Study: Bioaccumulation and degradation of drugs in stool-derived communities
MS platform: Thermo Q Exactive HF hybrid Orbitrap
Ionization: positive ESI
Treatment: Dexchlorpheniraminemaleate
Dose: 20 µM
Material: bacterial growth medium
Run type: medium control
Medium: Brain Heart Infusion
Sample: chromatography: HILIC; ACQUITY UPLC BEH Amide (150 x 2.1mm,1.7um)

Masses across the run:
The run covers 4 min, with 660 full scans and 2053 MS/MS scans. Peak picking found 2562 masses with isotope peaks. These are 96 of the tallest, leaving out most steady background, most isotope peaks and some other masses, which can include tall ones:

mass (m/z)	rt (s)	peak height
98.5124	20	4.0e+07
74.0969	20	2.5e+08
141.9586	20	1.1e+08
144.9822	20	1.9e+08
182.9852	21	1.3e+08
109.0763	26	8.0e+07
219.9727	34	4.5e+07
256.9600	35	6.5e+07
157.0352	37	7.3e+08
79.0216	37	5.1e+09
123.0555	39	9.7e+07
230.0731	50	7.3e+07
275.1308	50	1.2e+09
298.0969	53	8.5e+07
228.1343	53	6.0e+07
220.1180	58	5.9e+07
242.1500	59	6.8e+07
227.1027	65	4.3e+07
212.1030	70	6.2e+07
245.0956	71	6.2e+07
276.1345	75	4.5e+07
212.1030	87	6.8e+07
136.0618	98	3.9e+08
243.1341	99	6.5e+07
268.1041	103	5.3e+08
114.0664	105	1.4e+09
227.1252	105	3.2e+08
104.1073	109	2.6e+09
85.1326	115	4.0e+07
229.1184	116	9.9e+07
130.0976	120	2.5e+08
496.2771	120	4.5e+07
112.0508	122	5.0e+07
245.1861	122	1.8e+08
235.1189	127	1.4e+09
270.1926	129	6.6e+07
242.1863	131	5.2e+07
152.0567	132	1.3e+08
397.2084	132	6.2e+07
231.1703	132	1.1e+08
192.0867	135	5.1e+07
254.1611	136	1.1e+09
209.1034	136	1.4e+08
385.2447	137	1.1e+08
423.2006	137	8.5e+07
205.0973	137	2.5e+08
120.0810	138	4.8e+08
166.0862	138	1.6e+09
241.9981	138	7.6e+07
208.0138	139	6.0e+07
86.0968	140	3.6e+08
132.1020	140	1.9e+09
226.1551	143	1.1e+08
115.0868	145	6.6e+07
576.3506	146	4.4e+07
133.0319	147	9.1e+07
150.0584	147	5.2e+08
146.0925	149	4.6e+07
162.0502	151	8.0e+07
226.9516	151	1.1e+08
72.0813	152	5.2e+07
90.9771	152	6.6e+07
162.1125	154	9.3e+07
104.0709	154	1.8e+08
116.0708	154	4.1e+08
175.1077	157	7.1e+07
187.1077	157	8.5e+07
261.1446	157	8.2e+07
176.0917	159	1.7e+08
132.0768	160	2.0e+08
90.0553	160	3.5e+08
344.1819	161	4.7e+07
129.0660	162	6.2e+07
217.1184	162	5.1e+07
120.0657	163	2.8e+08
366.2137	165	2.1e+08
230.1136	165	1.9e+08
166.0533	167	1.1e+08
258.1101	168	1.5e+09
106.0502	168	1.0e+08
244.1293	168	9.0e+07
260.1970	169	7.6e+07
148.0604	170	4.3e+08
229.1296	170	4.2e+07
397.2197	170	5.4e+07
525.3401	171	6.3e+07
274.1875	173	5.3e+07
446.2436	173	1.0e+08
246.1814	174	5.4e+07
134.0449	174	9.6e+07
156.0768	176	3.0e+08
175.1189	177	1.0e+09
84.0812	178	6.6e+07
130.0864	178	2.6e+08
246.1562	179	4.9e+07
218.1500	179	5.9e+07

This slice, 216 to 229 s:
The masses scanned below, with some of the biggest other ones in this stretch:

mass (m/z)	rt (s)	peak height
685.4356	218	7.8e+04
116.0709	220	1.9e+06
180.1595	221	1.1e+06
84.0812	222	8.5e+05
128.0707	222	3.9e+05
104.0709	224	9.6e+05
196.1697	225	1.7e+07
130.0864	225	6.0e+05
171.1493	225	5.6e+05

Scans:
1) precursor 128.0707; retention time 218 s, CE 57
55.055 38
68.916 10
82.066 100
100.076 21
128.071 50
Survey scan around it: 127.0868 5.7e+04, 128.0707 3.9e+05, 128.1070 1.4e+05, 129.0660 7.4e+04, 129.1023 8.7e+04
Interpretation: Composition C6H10NO2+; not identified further. (p = 1.00).
Annotated peaks: m/z 55.055 C4H7+ (C2H3NO2 lost); m/z 82.066 C5H8N+ (CH2O2 lost); m/z 100.076 C5H10NO+ (CO lost); m/z 128.071 C6H10NO2+ (precursor)
Candidates, with the chance of each: O=C(O)C1=NCCCC1 as [M+H]+: 0.31; Isoguvacine, O=C(O)C1=CCNCC1 as [M+H]+: 0.07; O=C(O)C1CCC(O)CN1 as [M+H-H2O]+: 0.04; 4-Methylene-proline, C=C1CNC(C(=O)O)C1 as [M+H]+: 0.04; not listed: 0.54

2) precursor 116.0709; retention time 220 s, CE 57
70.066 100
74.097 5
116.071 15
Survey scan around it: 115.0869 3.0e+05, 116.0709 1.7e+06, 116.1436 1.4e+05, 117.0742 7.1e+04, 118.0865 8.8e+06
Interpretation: Composition C5H10NO2+; not identified further. (p = 1.00). Class: Carboxylic acids and derivatives. May be an in-source fragment.
Annotated peaks: m/z 70.066 C4H8N+ (CH2O2 lost); m/z 116.071 C5H10NO2+ (precursor)

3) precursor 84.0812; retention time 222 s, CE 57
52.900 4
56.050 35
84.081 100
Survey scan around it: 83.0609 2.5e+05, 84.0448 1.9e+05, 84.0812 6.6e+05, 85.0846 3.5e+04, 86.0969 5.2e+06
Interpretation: Composition C5H10N+; not identified further. (p = 0.99).
Annotated peaks: m/z 56.050 C3H6N+ (C2H4 lost); m/z 84.081 C5H10N+ (precursor)

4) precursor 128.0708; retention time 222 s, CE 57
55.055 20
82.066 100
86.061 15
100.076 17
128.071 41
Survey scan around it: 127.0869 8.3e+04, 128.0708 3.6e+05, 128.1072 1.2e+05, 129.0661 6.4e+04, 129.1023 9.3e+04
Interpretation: Composition C6H10NO2+; not identified further. (p = 1.00).
Annotated peaks: m/z 55.055 C4H7+ (C2H3NO2 lost); m/z 82.066 C5H8N+ (CH2O2 lost); m/z 86.061 C4H8NO+ (C2H2O lost); m/z 100.076 C5H10NO+ (CO lost); m/z 128.071 C6H10NO2+ (precursor)
Candidates, with the chance of each: O=C(O)C1=NCCCC1 as [M+H]+: 0.31; Isoguvacine, O=C(O)C1=CCNCC1 as [M+H]+: 0.07; O=C(O)C1CCC(O)CN1 as [M+H-H2O]+: 0.04; 4-Methylene-proline, C=C1CNC(C(=O)O)C1 as [M+H]+: 0.04; not listed: 0.54

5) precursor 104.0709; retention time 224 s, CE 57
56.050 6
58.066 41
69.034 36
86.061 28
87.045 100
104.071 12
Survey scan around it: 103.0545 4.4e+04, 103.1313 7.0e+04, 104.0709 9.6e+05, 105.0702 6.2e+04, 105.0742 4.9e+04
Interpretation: Ion C4H10NO2+, likely [M+H]+ of C4H9NO2; structure open. (p = 0.95).
Annotated peaks: m/z 56.050 C3H6N+ (CH4O2 lost); m/z 58.066 C3H8N+ (CH2O2 lost); m/z 69.034 C4H5O+ (H2O + NH3 lost); m/z 86.061 C4H8NO+ (H2O lost); m/z 87.045 C4H7O2+ (NH3 lost); m/z 104.071 C4H10NO2+ (precursor)
Candidates for C4H9NO2 [M+H]+, with the chance of each: gamma-Aminobutyric acid, NCCCC(=O)O: 0.44; not listed: 0.56

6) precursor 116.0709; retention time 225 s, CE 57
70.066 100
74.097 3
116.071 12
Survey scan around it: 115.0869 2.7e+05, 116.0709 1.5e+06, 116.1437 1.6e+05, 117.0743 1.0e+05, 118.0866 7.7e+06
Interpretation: Composition C5H10NO2+; not identified further. (p = 1.00). Class: Carboxylic acids and derivatives. May be an in-source fragment.
Annotated peaks: m/z 70.066 C4H8N+ (CH2O2 lost); m/z 116.071 C5H10NO2+ (precursor)

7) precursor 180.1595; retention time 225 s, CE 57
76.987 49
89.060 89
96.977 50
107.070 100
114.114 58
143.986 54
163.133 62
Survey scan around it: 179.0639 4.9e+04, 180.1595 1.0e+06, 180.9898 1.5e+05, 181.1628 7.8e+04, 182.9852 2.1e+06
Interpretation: Composition C8H22NO3+; not identified further. (p = 0.99).
Annotated peaks: m/z 89.060 C4H9O2+; m/z 107.070 C4H11O3+ (C4H11N lost); m/z 163.133 C8H19O3+ (NH3 lost)

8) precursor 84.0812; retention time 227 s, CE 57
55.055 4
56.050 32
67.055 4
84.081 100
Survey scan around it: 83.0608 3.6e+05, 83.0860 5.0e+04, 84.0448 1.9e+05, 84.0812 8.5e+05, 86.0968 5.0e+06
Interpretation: Composition C5H10N+; not identified further. (p = 1.00).
Annotated peaks: m/z 55.055 C4H7+ (CH3N lost); m/z 56.050 C3H6N+ (C2H4 lost); m/z 67.055 C5H7+ (NH3 lost); m/z 84.081 C5H10N+ (precursor)
Candidates, with the chance of each: Prolinol, OCC1CCCN1 as [M+H-H2O]+: 0.16; piperidin-3-ol, OC1CCCNC1 as [M+H-H2O]+: 0.10; Tetrahydropyridine, C1=CNCCC1 as [M+H]+: 0.05; not listed: 0.69

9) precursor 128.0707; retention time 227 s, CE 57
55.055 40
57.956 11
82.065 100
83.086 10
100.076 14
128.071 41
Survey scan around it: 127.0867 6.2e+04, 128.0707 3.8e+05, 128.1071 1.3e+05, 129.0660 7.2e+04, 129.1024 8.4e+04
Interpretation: Composition C6H10NO2+; not identified further. (p = 1.00).
Annotated peaks: m/z 55.055 C4H7+ (C2H3NO2 lost); m/z 82.065 C5H8N+ (CH2O2 lost); m/z 100.076 C5H10NO+ (CO lost); m/z 128.071 C6H10NO2+ (precursor)
Candidates, with the chance of each: O=C(O)C1=NCCCC1 as [M+H]+: 0.31; Isoguvacine, O=C(O)C1=CCNCC1 as [M+H]+: 0.07; O=C(O)C1CCC(O)CN1 as [M+H-H2O]+: 0.04; 4-Methylene-proline, C=C1CNC(C(=O)O)C1 as [M+H]+: 0.04; not listed: 0.54

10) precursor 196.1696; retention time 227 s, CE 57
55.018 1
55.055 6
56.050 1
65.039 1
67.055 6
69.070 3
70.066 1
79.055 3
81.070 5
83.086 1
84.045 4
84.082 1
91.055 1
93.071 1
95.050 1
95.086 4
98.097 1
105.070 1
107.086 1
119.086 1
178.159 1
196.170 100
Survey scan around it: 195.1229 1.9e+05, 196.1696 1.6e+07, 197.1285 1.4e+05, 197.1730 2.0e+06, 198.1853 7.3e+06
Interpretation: Ion C12H22NO+, likely [M+H]+ of C12H21NO; structure open. (p = 0.75).
Annotated peaks: m/z 55.018 C3H3O+ (C9H19N lost); m/z 55.055 C4H7+ (C8H15NO lost); m/z 56.050 C3H6N+ (C9H16O lost); m/z 65.039 C5H5+ (C7H17NO lost); m/z 67.055 C5H7+ (C7H15NO lost); m/z 69.070 C5H9+ (C7H13NO lost); m/z 70.066 C4H8N+ (C8H14O lost); m/z 79.055 C6H7+ (C6H15NO lost); m/z 81.070 C6H9+ (C6H13NO lost); m/z 83.086 C6H11+ (C6H11NO lost); m/z 84.045 C4H6NO+ (C8H16 lost); m/z 84.082 C5H10N+ (C7H12O lost); m/z 91.055 C7H7+; m/z 93.071 C7H9+ (C5H13NO lost); m/z 95.050 C6H7O+ (C6H15N lost); m/z 95.086 C7H11+ (C5H11NO lost); m/z 98.097 C6H12N+ (C6H10O lost); m/z 105.070 C8H9+; m/z 107.086 C8H11+ (C4H11NO lost); m/z 119.086 C9H11+; m/z 178.159 C12H20N+ (H2O lost); m/z 196.170 C12H22NO+ (precursor)
Candidates for C12H21NO [M+H]+, with the chance of each: 5-[(E)-oct-1-enyl]pyrrolidin-2-one, CCCCCCC=CC1CCC(=O)N1: 0.16; not listed: 0.84

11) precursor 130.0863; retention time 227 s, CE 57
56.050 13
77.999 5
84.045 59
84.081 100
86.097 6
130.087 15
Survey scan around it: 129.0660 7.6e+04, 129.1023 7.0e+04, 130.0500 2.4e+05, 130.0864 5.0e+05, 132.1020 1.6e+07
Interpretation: Ion C6H12NO2+, likely [M+H]+ of C6H11NO2; structure open. (p = 0.91). Class: Carboxylic acids and derivatives.
Annotated peaks: m/z 56.050 C3H6N+ (C3H6O2 lost); m/z 84.045 C4H6NO+ (C2H6O lost); m/z 84.081 C5H10N+ (CH2O2 lost); m/z 86.097 C5H12N+ (CO2 lost); m/z 130.087 C6H12NO2+ (precursor)
Candidates for C6H11NO2 [M+H]+, with the chance of each: Pipecolic acid, O=C(O)C1CCCCN1: 0.19; N-Methyl-L-proline, CN1CCCC1C(=O)O: 0.05; cycloleucine, NC1(C(=O)O)CCCC1: 0.03; not listed: 0.73

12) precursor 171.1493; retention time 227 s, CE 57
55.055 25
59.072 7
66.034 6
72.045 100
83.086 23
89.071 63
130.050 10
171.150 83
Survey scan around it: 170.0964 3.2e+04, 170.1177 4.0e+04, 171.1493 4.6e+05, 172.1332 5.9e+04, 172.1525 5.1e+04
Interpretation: Ion C9H19N2O+, likely [M+H]+ of C9H18N2O; structure open. (p = 0.89).
Annotated peaks: m/z 55.055 C4H7+ (C5H12N2O lost); m/z 66.034 C4H4N+; m/z 72.045 C3H6NO+ (C6H13N lost); m/z 83.086 C6H11+ (C3H8N2O lost); m/z 89.071 C3H9N2O+ (C6H10 lost); m/z 171.150 C9H19N2O+ (precursor)
Candidates for C9H18N2O [M+H]+, with the chance of each: 3-Cyclohexyl-1,1-dimethylurea, CN(C)C(=O)NC1CCCCC1: 0.28; not listed: 0.72

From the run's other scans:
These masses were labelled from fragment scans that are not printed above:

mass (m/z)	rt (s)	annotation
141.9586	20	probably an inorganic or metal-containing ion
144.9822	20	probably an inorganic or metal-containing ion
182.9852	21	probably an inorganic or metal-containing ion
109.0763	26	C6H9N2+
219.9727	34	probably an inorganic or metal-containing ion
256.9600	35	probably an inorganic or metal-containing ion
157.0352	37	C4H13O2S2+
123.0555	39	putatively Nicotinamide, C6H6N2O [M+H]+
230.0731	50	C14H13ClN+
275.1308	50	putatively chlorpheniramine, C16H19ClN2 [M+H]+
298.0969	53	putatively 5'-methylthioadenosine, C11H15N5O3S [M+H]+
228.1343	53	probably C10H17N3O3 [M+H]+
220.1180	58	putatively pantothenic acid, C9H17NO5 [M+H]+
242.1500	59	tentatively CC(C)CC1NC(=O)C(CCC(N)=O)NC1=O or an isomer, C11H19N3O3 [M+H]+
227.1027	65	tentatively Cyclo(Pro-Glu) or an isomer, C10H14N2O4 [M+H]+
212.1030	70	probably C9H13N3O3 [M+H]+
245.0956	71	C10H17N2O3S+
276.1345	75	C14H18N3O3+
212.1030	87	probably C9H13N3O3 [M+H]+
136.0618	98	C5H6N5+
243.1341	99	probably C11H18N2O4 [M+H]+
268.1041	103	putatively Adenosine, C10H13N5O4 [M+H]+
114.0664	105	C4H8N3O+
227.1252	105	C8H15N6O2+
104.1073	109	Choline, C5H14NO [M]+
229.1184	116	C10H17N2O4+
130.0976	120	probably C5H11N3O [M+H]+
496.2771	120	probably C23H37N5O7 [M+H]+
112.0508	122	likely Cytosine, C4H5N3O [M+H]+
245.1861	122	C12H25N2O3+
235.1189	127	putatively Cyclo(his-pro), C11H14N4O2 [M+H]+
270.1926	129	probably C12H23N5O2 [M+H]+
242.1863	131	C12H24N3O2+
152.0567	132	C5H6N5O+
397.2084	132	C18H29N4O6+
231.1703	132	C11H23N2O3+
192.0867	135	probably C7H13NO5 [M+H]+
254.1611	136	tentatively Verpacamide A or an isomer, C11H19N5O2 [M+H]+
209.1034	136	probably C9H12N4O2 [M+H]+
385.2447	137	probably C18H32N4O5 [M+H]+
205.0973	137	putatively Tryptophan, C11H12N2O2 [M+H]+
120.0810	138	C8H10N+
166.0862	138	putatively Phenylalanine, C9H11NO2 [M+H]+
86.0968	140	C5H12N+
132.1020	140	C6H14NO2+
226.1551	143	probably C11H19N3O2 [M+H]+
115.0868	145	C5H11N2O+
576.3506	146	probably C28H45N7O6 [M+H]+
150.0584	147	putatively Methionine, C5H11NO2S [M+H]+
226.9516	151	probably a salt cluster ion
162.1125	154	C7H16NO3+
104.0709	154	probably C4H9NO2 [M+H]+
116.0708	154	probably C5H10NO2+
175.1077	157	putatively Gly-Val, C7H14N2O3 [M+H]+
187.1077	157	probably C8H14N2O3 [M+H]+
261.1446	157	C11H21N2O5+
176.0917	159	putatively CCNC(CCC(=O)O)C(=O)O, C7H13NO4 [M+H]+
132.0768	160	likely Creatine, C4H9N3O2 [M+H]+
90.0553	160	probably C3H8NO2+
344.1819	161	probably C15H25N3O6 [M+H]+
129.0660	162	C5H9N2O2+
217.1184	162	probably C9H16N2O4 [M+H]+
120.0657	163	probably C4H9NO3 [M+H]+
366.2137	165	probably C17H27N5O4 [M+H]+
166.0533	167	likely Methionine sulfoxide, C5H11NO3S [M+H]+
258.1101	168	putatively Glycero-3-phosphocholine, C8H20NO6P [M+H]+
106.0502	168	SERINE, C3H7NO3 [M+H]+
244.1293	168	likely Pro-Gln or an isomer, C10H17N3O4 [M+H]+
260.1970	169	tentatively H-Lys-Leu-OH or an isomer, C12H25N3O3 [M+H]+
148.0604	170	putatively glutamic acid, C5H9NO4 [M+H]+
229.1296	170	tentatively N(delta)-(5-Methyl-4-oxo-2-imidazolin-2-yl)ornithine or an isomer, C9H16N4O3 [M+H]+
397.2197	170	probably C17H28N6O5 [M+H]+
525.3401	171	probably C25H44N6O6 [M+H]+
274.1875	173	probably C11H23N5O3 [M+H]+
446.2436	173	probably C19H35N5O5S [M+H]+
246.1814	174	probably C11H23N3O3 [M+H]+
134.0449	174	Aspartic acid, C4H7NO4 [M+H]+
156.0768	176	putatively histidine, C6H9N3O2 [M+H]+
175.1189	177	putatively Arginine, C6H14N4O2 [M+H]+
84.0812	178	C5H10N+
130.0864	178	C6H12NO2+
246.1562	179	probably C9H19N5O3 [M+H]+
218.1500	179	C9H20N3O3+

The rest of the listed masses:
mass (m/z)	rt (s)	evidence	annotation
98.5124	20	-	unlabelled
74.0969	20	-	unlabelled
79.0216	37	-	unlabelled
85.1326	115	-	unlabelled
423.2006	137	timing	probably [M+K]+ of the molecule that gives 385.2447 (C18H32N4O5)
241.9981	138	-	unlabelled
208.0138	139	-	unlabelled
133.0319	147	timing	probably [M+H-NH3]+ of the molecule that gives 150.0584 (putatively Methionine)
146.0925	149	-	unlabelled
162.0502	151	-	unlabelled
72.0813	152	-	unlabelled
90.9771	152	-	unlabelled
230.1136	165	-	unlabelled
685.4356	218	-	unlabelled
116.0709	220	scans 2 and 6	C5H10NO2+
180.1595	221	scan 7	C8H22NO3+
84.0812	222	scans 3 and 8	C5H10N+
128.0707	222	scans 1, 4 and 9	C6H10NO2+
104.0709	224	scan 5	probably C4H9NO2 [M+H]+
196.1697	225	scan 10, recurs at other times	probably C12H21NO [M+H]+ (perhaps background, or a peak's tail)
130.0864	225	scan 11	probably C6H11NO2 [M+H]+
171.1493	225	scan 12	probably C9H18N2O [M+H]+

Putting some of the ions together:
- At 137 s, 2 masses probably come from one molecule, C18H32N4O5: 385.2447 [M+H]+ and 423.2006 [M+K]+.
- At 147 s, 2 masses probably come from one molecule, putatively Methionine (C5H11NO2S): 150.0584 [M+H]+ and 133.0319 [M+H-NH3]+.